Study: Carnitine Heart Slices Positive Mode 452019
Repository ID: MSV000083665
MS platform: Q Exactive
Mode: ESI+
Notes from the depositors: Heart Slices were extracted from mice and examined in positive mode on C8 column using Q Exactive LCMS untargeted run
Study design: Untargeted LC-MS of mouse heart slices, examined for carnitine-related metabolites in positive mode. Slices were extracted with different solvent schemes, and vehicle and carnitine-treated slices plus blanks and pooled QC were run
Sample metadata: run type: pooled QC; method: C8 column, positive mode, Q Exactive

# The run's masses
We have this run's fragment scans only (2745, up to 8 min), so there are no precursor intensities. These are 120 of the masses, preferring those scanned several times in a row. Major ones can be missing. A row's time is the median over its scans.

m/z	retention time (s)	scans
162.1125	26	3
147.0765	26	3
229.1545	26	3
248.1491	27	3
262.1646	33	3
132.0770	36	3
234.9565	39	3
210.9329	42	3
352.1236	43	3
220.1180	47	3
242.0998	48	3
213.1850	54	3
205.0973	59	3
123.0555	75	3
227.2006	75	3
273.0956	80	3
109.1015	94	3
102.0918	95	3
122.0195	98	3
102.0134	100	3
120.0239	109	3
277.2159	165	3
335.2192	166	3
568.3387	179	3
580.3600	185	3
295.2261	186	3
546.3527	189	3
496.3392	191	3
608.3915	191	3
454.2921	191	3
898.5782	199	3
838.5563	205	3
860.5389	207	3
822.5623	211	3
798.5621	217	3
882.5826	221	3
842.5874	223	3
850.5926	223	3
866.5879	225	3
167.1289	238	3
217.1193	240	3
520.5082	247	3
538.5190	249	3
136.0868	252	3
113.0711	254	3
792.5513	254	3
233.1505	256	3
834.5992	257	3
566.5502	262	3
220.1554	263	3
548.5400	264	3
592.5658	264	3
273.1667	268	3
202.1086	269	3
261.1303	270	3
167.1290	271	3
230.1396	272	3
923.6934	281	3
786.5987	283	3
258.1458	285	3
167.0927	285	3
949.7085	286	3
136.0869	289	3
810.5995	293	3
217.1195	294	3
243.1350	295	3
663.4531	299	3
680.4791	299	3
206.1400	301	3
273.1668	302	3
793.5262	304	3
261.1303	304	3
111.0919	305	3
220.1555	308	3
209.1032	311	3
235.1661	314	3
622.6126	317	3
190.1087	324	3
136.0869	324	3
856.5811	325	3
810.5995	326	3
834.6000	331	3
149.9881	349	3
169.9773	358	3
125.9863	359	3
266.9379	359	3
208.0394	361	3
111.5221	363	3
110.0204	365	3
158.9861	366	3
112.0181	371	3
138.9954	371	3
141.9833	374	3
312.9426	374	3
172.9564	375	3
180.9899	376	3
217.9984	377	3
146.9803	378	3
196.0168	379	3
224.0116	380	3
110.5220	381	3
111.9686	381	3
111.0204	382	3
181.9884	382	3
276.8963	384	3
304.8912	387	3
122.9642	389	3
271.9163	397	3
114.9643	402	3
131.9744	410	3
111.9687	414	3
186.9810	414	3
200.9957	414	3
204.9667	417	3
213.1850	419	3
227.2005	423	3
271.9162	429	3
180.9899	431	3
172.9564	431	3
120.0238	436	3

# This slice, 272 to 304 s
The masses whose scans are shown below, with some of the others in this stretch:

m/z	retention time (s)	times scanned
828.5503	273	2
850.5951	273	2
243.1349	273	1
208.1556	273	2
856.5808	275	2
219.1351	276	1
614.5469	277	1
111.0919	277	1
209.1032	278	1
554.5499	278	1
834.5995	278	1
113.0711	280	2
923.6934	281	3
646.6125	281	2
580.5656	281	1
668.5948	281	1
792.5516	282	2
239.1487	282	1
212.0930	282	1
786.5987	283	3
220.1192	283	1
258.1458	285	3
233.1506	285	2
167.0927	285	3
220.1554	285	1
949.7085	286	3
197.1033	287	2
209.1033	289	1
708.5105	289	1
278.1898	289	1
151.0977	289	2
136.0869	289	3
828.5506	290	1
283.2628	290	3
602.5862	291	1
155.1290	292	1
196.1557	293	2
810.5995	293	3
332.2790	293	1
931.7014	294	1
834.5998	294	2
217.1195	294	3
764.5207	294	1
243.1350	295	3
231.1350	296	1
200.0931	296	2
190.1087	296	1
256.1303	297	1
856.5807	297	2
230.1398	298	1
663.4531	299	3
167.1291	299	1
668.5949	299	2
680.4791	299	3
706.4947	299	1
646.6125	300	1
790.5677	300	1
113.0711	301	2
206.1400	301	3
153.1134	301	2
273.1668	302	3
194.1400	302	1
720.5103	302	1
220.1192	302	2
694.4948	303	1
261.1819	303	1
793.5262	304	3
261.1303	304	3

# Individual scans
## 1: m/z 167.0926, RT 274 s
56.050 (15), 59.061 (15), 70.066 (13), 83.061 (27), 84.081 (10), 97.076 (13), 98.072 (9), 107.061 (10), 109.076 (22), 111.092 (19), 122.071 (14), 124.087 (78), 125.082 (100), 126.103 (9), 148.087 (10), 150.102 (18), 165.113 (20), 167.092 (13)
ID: Likely formula C7H10N4O ([M+H]+, ion C7H11N4O+).
Candidates for C7H10N4O [M+H]+, with the chance of each:
  N-(2-amino-6-methylpyrimidin-4-yl)acetamide, CC(=O)Nc1cc(C)nc(N)n1 (0.06)
  CC(=O)Nc1nnc(C)c(C)n1 (in silico) (0.05)
  something else (0.89)
Peak formulas, by exact mass:
  56.050: C3H6N+
  59.061: C2H7N2+
  70.066: C4H8N+
  83.061: C4H7N2+
  84.081: C5H10N+
  97.076: C5H9N2+
  98.072: C4H8N3+
  107.061: C6H7N2+
  109.076: C6H9N2+
  111.092: C6H11N2+
  122.071: C6H8N3+
  124.087: C6H10N3+
  125.082: C5H9N4+
  167.092: precursor

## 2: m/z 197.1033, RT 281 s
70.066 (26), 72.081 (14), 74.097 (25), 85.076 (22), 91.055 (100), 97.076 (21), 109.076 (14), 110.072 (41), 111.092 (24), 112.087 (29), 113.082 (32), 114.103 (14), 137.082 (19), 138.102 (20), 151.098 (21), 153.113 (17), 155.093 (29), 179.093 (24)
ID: Likely formula C8H12N4O2 ([M+H]+, ion C8H13N4O2+). A better scan would help confirm this.
Peak formulas, by exact mass:
  70.066: C4H8N+
  72.081: C4H10N+
  85.076: C4H9N2+
  97.076: C5H9N2+
  109.076: C6H9N2+
  110.072: C5H8N3+
  111.092: C6H11N2+
  112.087: C5H10N3+
  113.082: C4H9N4+
  114.103: C5H12N3+
  137.082: C6H9N4+
  138.102: C7H12N3+
  151.098: C7H11N4+
  153.113: C7H13N4+
  155.093: C6H11N4O+
  179.093: C8H11N4O+

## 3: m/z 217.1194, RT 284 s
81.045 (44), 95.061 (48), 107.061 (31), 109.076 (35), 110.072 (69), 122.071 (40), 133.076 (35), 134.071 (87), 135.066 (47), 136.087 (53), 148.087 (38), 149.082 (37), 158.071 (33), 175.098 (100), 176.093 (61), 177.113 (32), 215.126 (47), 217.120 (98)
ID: Best ion formula, uncertain: C10H13N6+. A better scan would help confirm this.
Peak formulas, by exact mass:
  81.045: C4H5N2+
  95.061: C5H7N2+
  107.061: C6H7N2+
  109.076: C6H9N2+
  110.072: C5H8N3+
  122.071: C6H8N3+
  133.076: C8H9N2+
  134.071: C7H8N3+
  135.066: C6H7N4+
  136.087: C7H10N3+
  148.087: C8H10N3+
  149.082: C7H9N4+
  158.071: C9H8N3+
  175.098: C9H11N4+
  176.093: C8H10N5+
  217.120: precursor

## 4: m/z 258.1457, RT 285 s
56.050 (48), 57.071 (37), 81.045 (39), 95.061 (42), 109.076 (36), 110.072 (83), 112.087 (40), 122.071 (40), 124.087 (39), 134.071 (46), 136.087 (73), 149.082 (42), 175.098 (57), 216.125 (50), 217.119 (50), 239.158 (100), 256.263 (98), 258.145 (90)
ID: Precursor loses C6H10O4 to 112.087. Low-mass fragments fit 136.087 C7H10N3+, 124.087 C6H10N3+, 122.071 C6H8N3+, 112.087 C5H10N3+, 110.072 C5H8N3+, 109.076 C6H9N2+, 95.061 C5H7N2+, 81.045 C4H5N2+, 57.071 C4H9+, 56.050 C3H6N+. Formula: undetermined. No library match.

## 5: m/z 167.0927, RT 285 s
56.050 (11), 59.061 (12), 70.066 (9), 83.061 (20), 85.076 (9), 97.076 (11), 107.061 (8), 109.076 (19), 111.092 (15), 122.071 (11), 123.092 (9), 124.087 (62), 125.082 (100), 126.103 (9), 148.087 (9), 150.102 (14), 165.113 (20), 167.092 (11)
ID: Likely formula C7H10N4O ([M+H]+, ion C7H11N4O+).
Candidates for C7H10N4O [M+H]+, with the chance of each:
  CC(=O)Nc1nc(C)nc(C)n1 (in silico) (0.06)
  CC(=O)Nc1nnc(C)c(C)n1 (in silico) (0.05)
  N-[6-(methylamino)pyrimidin-4-yl]acetamide, CNc1cc(NC(C)=O)ncn1 (0.04)
  something else (0.85)
Peak formulas, by exact mass:
  56.050: C3H6N+
  59.061: C2H7N2+
  70.066: C4H8N+
  83.061: C4H7N2+
  85.076: C4H9N2+
  97.076: C5H9N2+
  107.061: C6H7N2+
  109.076: C6H9N2+
  111.092: C6H11N2+
  122.071: C6H8N3+
  124.087: C6H10N3+
  125.082: C5H9N4+
  167.092: precursor

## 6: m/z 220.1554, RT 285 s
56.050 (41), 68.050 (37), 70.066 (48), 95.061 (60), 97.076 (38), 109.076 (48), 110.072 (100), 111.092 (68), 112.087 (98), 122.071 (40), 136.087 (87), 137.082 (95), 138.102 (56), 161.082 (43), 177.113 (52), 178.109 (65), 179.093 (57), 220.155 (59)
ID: Best ion formula, uncertain: C11H18N5+.
Peak formulas, by exact mass:
  56.050: C3H6N+
  68.050: C4H6N+
  70.066: C4H8N+
  95.061: C5H7N2+
  97.076: C5H9N2+
  109.076: C6H9N2+
  110.072: C5H8N3+
  111.092: C6H11N2+
  112.087: C5H10N3+
  122.071: C6H8N3+
  136.087: C7H10N3+
  137.082: C6H9N4+
  138.102: C7H12N3+
  161.082: C8H9N4+
  178.109: C8H12N5+
  220.155: precursor

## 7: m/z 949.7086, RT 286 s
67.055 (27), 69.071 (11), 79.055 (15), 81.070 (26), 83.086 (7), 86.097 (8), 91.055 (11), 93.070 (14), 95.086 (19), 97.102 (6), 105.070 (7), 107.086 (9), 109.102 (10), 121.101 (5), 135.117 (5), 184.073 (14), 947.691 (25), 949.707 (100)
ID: Low-mass fragments fit 135.117 C10H15+, 121.101 C9H13+, 109.102 C8H13+, 107.086 C8H11+, 105.070 C8H9+, 97.102 C7H13+, 95.086 C7H11+, 93.070 C7H9+, 91.055 C7H7+, 86.097 C5H12N+, 83.086 C6H11+, 81.070 C6H9+, 79.055 C6H7+, 69.071 C5H9+, 67.055 C5H7+. Formula: undetermined. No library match.

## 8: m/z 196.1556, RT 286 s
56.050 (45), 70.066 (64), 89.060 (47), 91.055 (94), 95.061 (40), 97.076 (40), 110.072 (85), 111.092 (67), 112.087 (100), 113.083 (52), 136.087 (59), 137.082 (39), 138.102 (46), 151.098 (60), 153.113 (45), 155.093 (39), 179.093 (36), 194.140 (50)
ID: Best ion formula, uncertain: C9H18N5+. A better scan would help confirm this.
Peak formulas, by exact mass:
  56.050: C3H6N+
  70.066: C4H8N+
  95.061: C5H7N2+
  97.076: C5H9N2+
  110.072: C5H8N3+
  111.092: C6H11N2+
  112.087: C5H10N3+
  113.083: C4H9N4+
  136.087: C7H10N3+
  137.082: C6H9N4+
  138.102: C7H12N3+
  151.098: C7H11N4+
  153.113: C7H13N4+

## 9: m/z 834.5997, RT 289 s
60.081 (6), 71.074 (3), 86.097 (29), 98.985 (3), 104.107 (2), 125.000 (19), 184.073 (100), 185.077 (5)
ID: Level 3: PC 40:6 | C48H84NO8P | [M+H]+.
Peak formulas, by exact mass:
  60.081: C3H10N+
  86.097: C5H12N+
  125.000: C2H6O4P+
  184.073: C5H15NO4P+

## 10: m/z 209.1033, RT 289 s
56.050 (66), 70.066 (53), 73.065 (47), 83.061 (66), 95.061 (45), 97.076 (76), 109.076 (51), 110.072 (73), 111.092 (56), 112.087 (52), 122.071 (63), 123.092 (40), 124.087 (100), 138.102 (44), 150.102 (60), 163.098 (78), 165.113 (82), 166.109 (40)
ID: Best ion formula, uncertain: C9H13N4O2+.
Peak formulas, by exact mass:
  56.050: C3H6N+
  70.066: C4H8N+
  73.065: C4H9O+
  83.061: C4H7N2+
  95.061: C5H7N2+
  97.076: C5H9N2+
  109.076: C6H9N2+
  110.072: C5H8N3+
  111.092: C6H11N2+
  112.087: C5H10N3+
  122.071: C6H8N3+
  123.092: C7H11N2+
  124.087: C6H10N3+
  138.102: C7H12N3+
  150.102: C8H12N3+
  163.098: C8H11N4+
  165.113: C8H13N4+

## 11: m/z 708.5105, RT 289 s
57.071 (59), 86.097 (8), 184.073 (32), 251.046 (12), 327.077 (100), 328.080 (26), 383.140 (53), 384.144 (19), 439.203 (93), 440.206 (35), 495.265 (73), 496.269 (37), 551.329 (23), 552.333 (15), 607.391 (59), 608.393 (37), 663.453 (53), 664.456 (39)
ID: Low-mass fragments fit 86.097 C5H12N+, 57.071 C4H9+. Formula: undetermined. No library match.

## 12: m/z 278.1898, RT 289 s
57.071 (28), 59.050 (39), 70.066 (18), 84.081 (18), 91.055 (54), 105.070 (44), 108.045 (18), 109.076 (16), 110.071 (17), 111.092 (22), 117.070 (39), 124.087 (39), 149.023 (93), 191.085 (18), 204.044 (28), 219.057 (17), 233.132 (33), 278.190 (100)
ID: Ion formula C20H24N+; adduct and structure open.

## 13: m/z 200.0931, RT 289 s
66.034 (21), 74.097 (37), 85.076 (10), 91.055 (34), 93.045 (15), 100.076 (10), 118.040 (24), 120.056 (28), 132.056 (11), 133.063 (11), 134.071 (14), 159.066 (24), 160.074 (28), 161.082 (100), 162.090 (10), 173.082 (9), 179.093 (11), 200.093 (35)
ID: Best ion formula, uncertain: C10H10N5+. This spectrum alone may not be enough to confirm it.
Peak formulas, by exact mass:
  66.034: C4H4N+
  91.055: C7H7+
  93.045: C5H5N2+
  118.040: C6H4N3+
  120.056: C6H6N3+
  132.056: C7H6N3+
  133.063: C7H7N3+•
  134.071: C7H8N3+
  159.066: C8H7N4+
  160.074: C8H8N4+•
  161.082: C8H9N4+
  173.082: C9H9N4+
  200.093: precursor

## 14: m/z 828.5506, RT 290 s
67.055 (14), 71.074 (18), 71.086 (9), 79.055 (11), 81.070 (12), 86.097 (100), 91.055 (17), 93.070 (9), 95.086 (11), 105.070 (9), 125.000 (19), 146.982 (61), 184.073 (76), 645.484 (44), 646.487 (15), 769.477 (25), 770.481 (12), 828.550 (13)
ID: Likely formula C46H80NO8P ([M+Na]+, ion C46H80NNaO8P+).
Peak formulas, by exact mass:
  67.055: C5H7+
  71.086: C5H11+
  79.055: C6H7+
  81.070: C6H9+
  86.097: C5H12N+
  91.055: C7H7+
  93.070: C7H9+
  95.086: C7H11+
  105.070: C8H9+
  146.982: C2H5NaO4P+
  769.477: C43H71NaO8P+
  828.550: precursor

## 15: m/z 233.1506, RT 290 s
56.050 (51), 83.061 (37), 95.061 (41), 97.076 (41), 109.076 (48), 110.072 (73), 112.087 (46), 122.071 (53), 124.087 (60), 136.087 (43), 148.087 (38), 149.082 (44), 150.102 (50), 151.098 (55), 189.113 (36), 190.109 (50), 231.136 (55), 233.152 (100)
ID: Best ion formula, uncertain: C11H17N6+. Another ion of the same compound would help confirm this.
Peak formulas, by exact mass:
  56.050: C3H6N+
  83.061: C4H7N2+
  95.061: C5H7N2+
  97.076: C5H9N2+
  109.076: C6H9N2+
  110.072: C5H8N3+
  112.087: C5H10N3+
  122.071: C6H8N3+
  124.087: C6H10N3+
  136.087: C7H10N3+
  148.087: C8H10N3+
  149.082: C7H9N4+
  150.102: C8H12N3+
  151.098: C7H11N4+
  189.113: C10H13N4+
  190.109: C9H12N5+
  233.152: precursor

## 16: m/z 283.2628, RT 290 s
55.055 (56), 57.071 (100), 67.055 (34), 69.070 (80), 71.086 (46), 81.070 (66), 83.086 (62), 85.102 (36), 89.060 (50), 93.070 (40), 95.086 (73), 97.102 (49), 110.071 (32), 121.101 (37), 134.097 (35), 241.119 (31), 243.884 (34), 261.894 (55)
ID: Ion formula C18H35O2+; adduct and structure open. May be an in-source fragment.
Peak formulas, by exact mass:
  55.055: C4H7+
  57.071: C4H9+
  67.055: C5H7+
  69.070: C5H9+
  71.086: C5H11+
  81.070: C6H9+
  83.086: C6H11+
  85.102: C6H13+
  93.070: C7H9+
  95.086: C7H11+
  97.102: C7H13+
  121.101: C9H13+

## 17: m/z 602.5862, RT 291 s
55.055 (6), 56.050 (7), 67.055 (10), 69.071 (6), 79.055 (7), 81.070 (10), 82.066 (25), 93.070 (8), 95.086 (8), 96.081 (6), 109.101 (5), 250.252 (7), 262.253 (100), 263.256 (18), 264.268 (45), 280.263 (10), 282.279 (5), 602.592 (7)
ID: Cer 40:2;O2, C40H77NO3, [M+H-H2O]+; ceramide by its class-specific fragments.
Peak formulas, by exact mass:
  55.055: C4H7+
  56.050: C3H6N+
  67.055: C5H7+
  69.071: C5H9+
  79.055: C6H7+
  81.070: C6H9+
  82.066: C5H8N+
  93.070: C7H9+
  95.086: C7H11+
  96.081: C6H10N+
  109.101: C8H13+
  250.252: C17H32N+
  262.253: C18H32N+
  264.268: C18H34N+
  280.263: C18H34NO+
  602.592: precursor

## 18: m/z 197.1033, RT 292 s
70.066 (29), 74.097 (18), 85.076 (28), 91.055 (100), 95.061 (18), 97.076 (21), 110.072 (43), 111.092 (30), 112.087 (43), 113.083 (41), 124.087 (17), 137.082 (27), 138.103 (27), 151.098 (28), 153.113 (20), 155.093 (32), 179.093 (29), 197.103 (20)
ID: Likely formula C8H12N4O2 ([M+H]+, ion C8H13N4O2+). A better scan would help confirm this.
Peak formulas, by exact mass:
  70.066: C4H8N+
  85.076: C4H9N2+
  95.061: C5H7N2+
  97.076: C5H9N2+
  110.072: C5H8N3+
  111.092: C6H11N2+
  112.087: C5H10N3+
  113.083: C4H9N4+
  124.087: C6H10N3+
  137.082: C6H9N4+
  138.103: C7H12N3+
  151.098: C7H11N4+
  153.113: C7H13N4+
  155.093: C6H11N4O+
  179.093: C8H11N4O+
  197.103: precursor

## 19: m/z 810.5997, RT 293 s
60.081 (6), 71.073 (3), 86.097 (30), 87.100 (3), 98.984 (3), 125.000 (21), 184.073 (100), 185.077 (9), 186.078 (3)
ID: phosphatidylcholine; PC 38:4; C46H84NO8P; [M+H]+. Sum composition; the individual chains are not resolved.
Peak formulas, by exact mass:
  60.081: C3H10N+
  86.097: C5H12N+
  125.000: C2H6O4P+
  184.073: C5H15NO4P+

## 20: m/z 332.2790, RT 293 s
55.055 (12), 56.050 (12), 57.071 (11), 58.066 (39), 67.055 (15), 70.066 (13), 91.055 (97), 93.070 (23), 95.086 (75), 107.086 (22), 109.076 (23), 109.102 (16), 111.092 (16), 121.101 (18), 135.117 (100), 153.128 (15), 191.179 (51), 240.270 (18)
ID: Ion formula C18H38NO4+; adduct and structure open. A better scan would help confirm this.
Peak formulas, by exact mass:
  55.055: C4H7+
  57.071: C4H9+
  67.055: C5H7+
  91.055: C7H7+
  93.070: C7H9+
  95.086: C7H11+
  107.086: C8H11+
  109.102: C8H13+
  121.101: C9H13+
  135.117: C10H15+
  153.128: C10H17O+
  240.270: C16H34N+

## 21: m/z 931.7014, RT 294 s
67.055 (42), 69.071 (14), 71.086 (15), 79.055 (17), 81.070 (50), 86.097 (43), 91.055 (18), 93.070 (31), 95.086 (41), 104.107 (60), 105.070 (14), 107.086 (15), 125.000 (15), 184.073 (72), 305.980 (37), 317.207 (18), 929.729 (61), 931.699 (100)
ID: Low-mass fragments fit 107.086 C8H11+, 105.070 C8H9+, 104.107 C5H14NO+, 95.086 C7H11+, 93.070 C7H9+, 91.055 C7H7+, 86.097 C5H12N+, 81.070 C6H9+, 79.055 C6H7+, 71.086 C5H11+, 69.071 C5H9+, 67.055 C5H7+. Formula: undetermined. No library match.

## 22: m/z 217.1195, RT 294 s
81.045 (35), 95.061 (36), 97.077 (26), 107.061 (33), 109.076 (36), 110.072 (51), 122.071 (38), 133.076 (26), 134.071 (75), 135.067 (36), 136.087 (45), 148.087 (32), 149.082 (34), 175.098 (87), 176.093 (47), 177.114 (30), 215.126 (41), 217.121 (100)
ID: Best ion formula, uncertain: C10H13N6+. A better scan would help confirm this.
Peak formulas, by exact mass:
  81.045: C4H5N2+
  95.061: C5H7N2+
  97.077: C5H9N2+
  107.061: C6H7N2+
  109.076: C6H9N2+
  110.072: C5H8N3+
  122.071: C6H8N3+
  133.076: C8H9N2+
  134.071: C7H8N3+
  135.067: C6H7N4+
  136.087: C7H10N3+
  148.087: C8H10N3+
  149.082: C7H9N4+
  175.098: C9H11N4+
  176.093: C8H10N5+
  217.121: precursor

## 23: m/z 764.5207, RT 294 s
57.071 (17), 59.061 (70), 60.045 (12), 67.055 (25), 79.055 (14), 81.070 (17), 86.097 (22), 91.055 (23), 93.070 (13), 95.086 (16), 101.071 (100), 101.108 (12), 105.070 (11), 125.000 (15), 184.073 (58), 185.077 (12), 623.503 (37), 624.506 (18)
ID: Best ion formula, uncertain: C43H75NO8P+. A better scan would help confirm this.
Peak formulas, by exact mass:
  57.071: C4H9+
  60.045: C2H6NO+
  67.055: C5H7+
  79.055: C6H7+
  81.070: C6H9+
  86.097: C5H12N+
  91.055: C7H7+
  93.070: C7H9+
  95.086: C7H11+
  105.070: C8H9+
  125.000: C2H6O4P+
  184.073: C5H15NO4P+

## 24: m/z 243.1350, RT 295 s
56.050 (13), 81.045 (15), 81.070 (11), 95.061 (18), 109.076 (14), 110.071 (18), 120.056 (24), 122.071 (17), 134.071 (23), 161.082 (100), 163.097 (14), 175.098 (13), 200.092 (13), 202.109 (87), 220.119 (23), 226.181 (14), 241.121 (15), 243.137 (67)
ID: Ion formula C12H15N6+; adduct and structure open. Another ion of the same compound would help confirm this.
Peak formulas, by exact mass:
  56.050: C3H6N+
  81.045: C4H5N2+
  81.070: C6H9+
  95.061: C5H7N2+
  109.076: C6H9N2+
  110.071: C5H8N3+
  120.056: C6H6N3+
  122.071: C6H8N3+
  134.071: C7H8N3+
  161.082: C8H9N4+
  175.098: C9H11N4+
  202.109: C10H12N5+
  243.137: precursor

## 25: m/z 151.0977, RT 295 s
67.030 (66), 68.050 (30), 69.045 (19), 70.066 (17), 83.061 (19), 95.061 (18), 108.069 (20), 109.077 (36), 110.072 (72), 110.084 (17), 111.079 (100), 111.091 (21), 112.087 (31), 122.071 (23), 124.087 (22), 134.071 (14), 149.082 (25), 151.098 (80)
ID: Ion formula C7H11N4+; adduct and structure open.
Peak formulas, by exact mass:
  67.030: C3H3N2+
  68.050: C4H6N+
  69.045: C3H5N2+
  70.066: C4H8N+
  83.061: C4H7N2+
  95.061: C5H7N2+
  108.069: C6H8N2+•
  109.077: C6H9N2+
  110.072: C5H8N3+
  111.091: C6H11N2+
  112.087: C5H10N3+
  122.071: C6H8N3+
  124.087: C6H10N3+
  134.071: C7H8N3+
  151.098: precursor

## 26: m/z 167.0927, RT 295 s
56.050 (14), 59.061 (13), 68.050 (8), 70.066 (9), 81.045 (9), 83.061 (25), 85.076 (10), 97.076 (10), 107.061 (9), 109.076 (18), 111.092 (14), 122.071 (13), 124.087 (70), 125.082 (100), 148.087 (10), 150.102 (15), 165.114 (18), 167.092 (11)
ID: Likely formula C7H10N4O ([M+H]+, ion C7H11N4O+). Likely class: Organonitrogen compounds.
Candidates for C7H10N4O [M+H]+, with the chance of each:
  CC(=O)Nc1nc(C)nc(C)n1 (in silico) (0.09)
  CC(=O)Nc1nnc(C)c(C)n1 (in silico) (0.05)
  N-(4-amino-2-methylpyrimidin-5-yl)acetamide, CC(=O)Nc1cnc(C)nc1N (0.04)
  something else (0.82)
Peak formulas, by exact mass:
  56.050: C3H6N+
  59.061: C2H7N2+
  68.050: C4H6N+
  70.066: C4H8N+
  81.045: C4H5N2+
  83.061: C4H7N2+
  85.076: C4H9N2+
  97.076: C5H9N2+
  107.061: C6H7N2+
  109.076: C6H9N2+
  111.092: C6H11N2+
  122.071: C6H8N3+
  124.087: C6H10N3+
  125.082: C5H9N4+
  167.092: precursor

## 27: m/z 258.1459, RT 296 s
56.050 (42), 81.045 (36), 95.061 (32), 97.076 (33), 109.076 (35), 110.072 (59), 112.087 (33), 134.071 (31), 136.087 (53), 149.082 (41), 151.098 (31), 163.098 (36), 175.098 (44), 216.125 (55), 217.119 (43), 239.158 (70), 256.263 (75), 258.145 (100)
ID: Best ion formula, uncertain: C12H16N7+. Another ion of the same compound would help confirm this.
Peak formulas, by exact mass:
  56.050: C3H6N+
  81.045: C4H5N2+
  95.061: C5H7N2+
  97.076: C5H9N2+
  109.076: C6H9N2+
  110.072: C5H8N3+
  112.087: C5H10N3+
  134.071: C7H8N3+
  136.087: C7H10N3+
  149.082: C7H9N4+
  151.098: C7H11N4+
  163.098: C8H11N4+
  175.098: C9H11N4+
  216.125: C11H14N5+
  258.145: precursor

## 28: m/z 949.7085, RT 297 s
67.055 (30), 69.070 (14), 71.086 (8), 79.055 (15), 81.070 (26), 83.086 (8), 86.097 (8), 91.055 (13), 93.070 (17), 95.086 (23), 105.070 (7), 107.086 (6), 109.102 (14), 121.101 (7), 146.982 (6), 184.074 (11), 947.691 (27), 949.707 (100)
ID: Low-mass fragments fit 121.101 C9H13+, 109.102 C8H13+, 107.086 C8H11+, 105.070 C8H9+, 95.086 C7H11+, 93.070 C7H9+, 91.055 C7H7+, 86.097 C5H12N+, 83.086 C6H11+, 81.070 C6H9+, 79.055 C6H7+, 71.086 C5H11+, 69.070 C5H9+, 67.055 C5H7+. Formula: undetermined. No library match.

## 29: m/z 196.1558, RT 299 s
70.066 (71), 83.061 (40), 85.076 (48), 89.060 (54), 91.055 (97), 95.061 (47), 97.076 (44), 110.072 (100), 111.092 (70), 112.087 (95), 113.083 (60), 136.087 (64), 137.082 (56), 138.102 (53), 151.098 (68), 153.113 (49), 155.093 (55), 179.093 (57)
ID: Ion formula C9H18N5+; adduct and structure open. Another ion of the same compound would help confirm this.
Peak formulas, by exact mass:
  70.066: C4H8N+
  83.061: C4H7N2+
  85.076: C4H9N2+
  95.061: C5H7N2+
  97.076: C5H9N2+
  110.072: C5H8N3+
  111.092: C6H11N2+
  112.087: C5H10N3+
  113.083: C4H9N4+
  136.087: C7H10N3+
  137.082: C6H9N4+
  138.102: C7H12N3+
  151.098: C7H11N4+
  153.113: C7H13N4+

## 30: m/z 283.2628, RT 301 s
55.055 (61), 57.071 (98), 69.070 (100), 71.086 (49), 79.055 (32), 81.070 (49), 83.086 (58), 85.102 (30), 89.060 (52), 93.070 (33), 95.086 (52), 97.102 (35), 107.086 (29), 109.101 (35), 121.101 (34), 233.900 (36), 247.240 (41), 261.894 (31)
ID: Likely formula C18H34O2 ([M+H]+, ion C18H35O2+). Likely class: Fatty Acyls.
Peak formulas, by exact mass:
  55.055: C4H7+
  57.071: C4H9+
  69.070: C5H9+
  71.086: C5H11+
  79.055: C6H7+
  81.070: C6H9+
  83.086: C6H11+
  85.102: C6H13+
  93.070: C7H9+
  95.086: C7H11+
  97.102: C7H13+
  107.086: C8H11+
  109.101: C8H13+
  121.101: C9H13+

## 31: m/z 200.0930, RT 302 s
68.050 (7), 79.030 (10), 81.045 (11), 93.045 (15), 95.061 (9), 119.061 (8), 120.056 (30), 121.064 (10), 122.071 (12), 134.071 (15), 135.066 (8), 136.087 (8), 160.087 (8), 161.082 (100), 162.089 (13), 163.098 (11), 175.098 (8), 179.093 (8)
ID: Best ion formula, uncertain: C10H10N5+. Another ion of the same compound would help confirm this.
Peak formulas, by exact mass:
  68.050: C4H6N+
  79.030: C4H3N2+
  81.045: C4H5N2+
  93.045: C5H5N2+
  95.061: C5H7N2+
  119.061: C7H7N2+
  120.056: C6H6N3+
  122.071: C6H8N3+
  134.071: C7H8N3+
  135.066: C6H7N4+
  160.087: C9H10N3+
  161.082: C8H9N4+

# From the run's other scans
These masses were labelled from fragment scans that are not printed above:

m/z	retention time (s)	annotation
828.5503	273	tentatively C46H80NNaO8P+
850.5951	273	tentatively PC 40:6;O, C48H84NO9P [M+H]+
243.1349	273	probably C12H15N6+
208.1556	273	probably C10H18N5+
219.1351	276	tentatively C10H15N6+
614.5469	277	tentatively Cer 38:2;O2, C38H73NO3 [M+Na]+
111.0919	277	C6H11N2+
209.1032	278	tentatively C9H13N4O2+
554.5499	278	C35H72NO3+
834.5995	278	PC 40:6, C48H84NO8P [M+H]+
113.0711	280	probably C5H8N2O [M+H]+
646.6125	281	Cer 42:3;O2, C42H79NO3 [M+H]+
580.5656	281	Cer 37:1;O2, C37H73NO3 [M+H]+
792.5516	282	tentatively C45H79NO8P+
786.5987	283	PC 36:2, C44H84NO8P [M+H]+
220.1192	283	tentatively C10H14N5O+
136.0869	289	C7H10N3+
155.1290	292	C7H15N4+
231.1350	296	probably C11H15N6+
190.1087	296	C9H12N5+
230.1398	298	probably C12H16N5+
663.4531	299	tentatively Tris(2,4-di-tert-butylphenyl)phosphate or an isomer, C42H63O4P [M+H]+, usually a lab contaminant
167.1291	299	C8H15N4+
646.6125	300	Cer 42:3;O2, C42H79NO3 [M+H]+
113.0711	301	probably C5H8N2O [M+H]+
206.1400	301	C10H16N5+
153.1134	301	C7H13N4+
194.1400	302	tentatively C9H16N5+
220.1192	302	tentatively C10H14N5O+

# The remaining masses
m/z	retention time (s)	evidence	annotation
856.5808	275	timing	probably [M+Na]+ of the molecule that gives 834.5995 (PC 40:6)
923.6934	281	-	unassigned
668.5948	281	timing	probably [M+Na]+ of the molecule that gives 646.6125 (Cer 42:3;O2)
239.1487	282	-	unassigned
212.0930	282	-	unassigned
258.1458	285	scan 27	tentatively C12H16N7+
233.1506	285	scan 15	tentatively C11H17N6+
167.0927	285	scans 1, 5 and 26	probably C7H10N4O [M+H]+
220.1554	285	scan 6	tentatively C11H18N5+
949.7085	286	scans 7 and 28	unassigned
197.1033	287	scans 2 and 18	probably C8H12N4O2 [M+H]+
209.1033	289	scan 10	tentatively C9H13N4O2+
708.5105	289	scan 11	unassigned
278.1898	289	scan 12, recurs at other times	probably C20H24N+ (perhaps background, or a peak's tail)
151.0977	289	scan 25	C7H11N4+
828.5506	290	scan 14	probably C46H80NO8P [M+Na]+
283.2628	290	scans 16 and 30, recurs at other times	probably C18H34O2 [M+H]+ (perhaps background, or a peak's tail)
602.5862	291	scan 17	Cer 40:2;O2, C40H77NO3 [M+H-H2O]+
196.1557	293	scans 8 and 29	tentatively C9H18N5+
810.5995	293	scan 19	PC 38:4, C46H84NO8P [M+H]+
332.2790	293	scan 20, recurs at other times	probably C18H38NO4+ (perhaps background, or a peak's tail)
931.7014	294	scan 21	unassigned
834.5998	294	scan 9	PC 40:6, C48H84NO8P [M+H]+
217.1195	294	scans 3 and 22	tentatively C10H13N6+
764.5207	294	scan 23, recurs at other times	tentatively C43H75NO8P+ (perhaps background, or a peak's tail)
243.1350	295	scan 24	probably C12H15N6+
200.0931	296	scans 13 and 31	tentatively C10H10N5+
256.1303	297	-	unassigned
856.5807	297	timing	probably [M+Na]+ of the molecule that gives 834.5998 (PC 40:6)
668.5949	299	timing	probably [M+Na]+ of the molecule that gives 646.6125 (Cer 42:3;O2)
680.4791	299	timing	probably [M+NH4]+ of the molecule that gives 663.4531 (tentatively Tris(2,4-di-tert-butylphenyl)phosphate or an isomer), usually a lab contaminant
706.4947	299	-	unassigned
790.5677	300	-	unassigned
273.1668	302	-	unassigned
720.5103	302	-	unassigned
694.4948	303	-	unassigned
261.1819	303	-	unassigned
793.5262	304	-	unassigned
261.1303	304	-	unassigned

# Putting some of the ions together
- At 278 s, 2 masses probably come from one molecule, PC 40:6 (C48H84NO8P): 834.5995 [M+H]+ and 856.5808 [M+Na]+.
- At 281 s, 2 masses probably come from one molecule, Cer 42:3;O2 (C42H79NO3): 646.6125 [M+H]+ and 668.5948 [M+Na]+.
- At 294 s, 2 masses probably come from one molecule, PC 40:6 (C48H84NO8P): 834.5998 [M+H]+ and 856.5807 [M+Na]+.
- At 299 s, 2 masses probably come from one molecule, tentatively Tris(2,4-di-tert-butylphenyl)phosphate or an isomer (C42H63O4P), usually a lab contaminant: 663.4531 [M+H]+ and 680.4791 [M+NH4]+.
- At 300 s, 2 masses probably come from one molecule, Cer 42:3;O2 (C42H79NO3): 646.6125 [M+H]+ and 668.5949 [M+Na]+.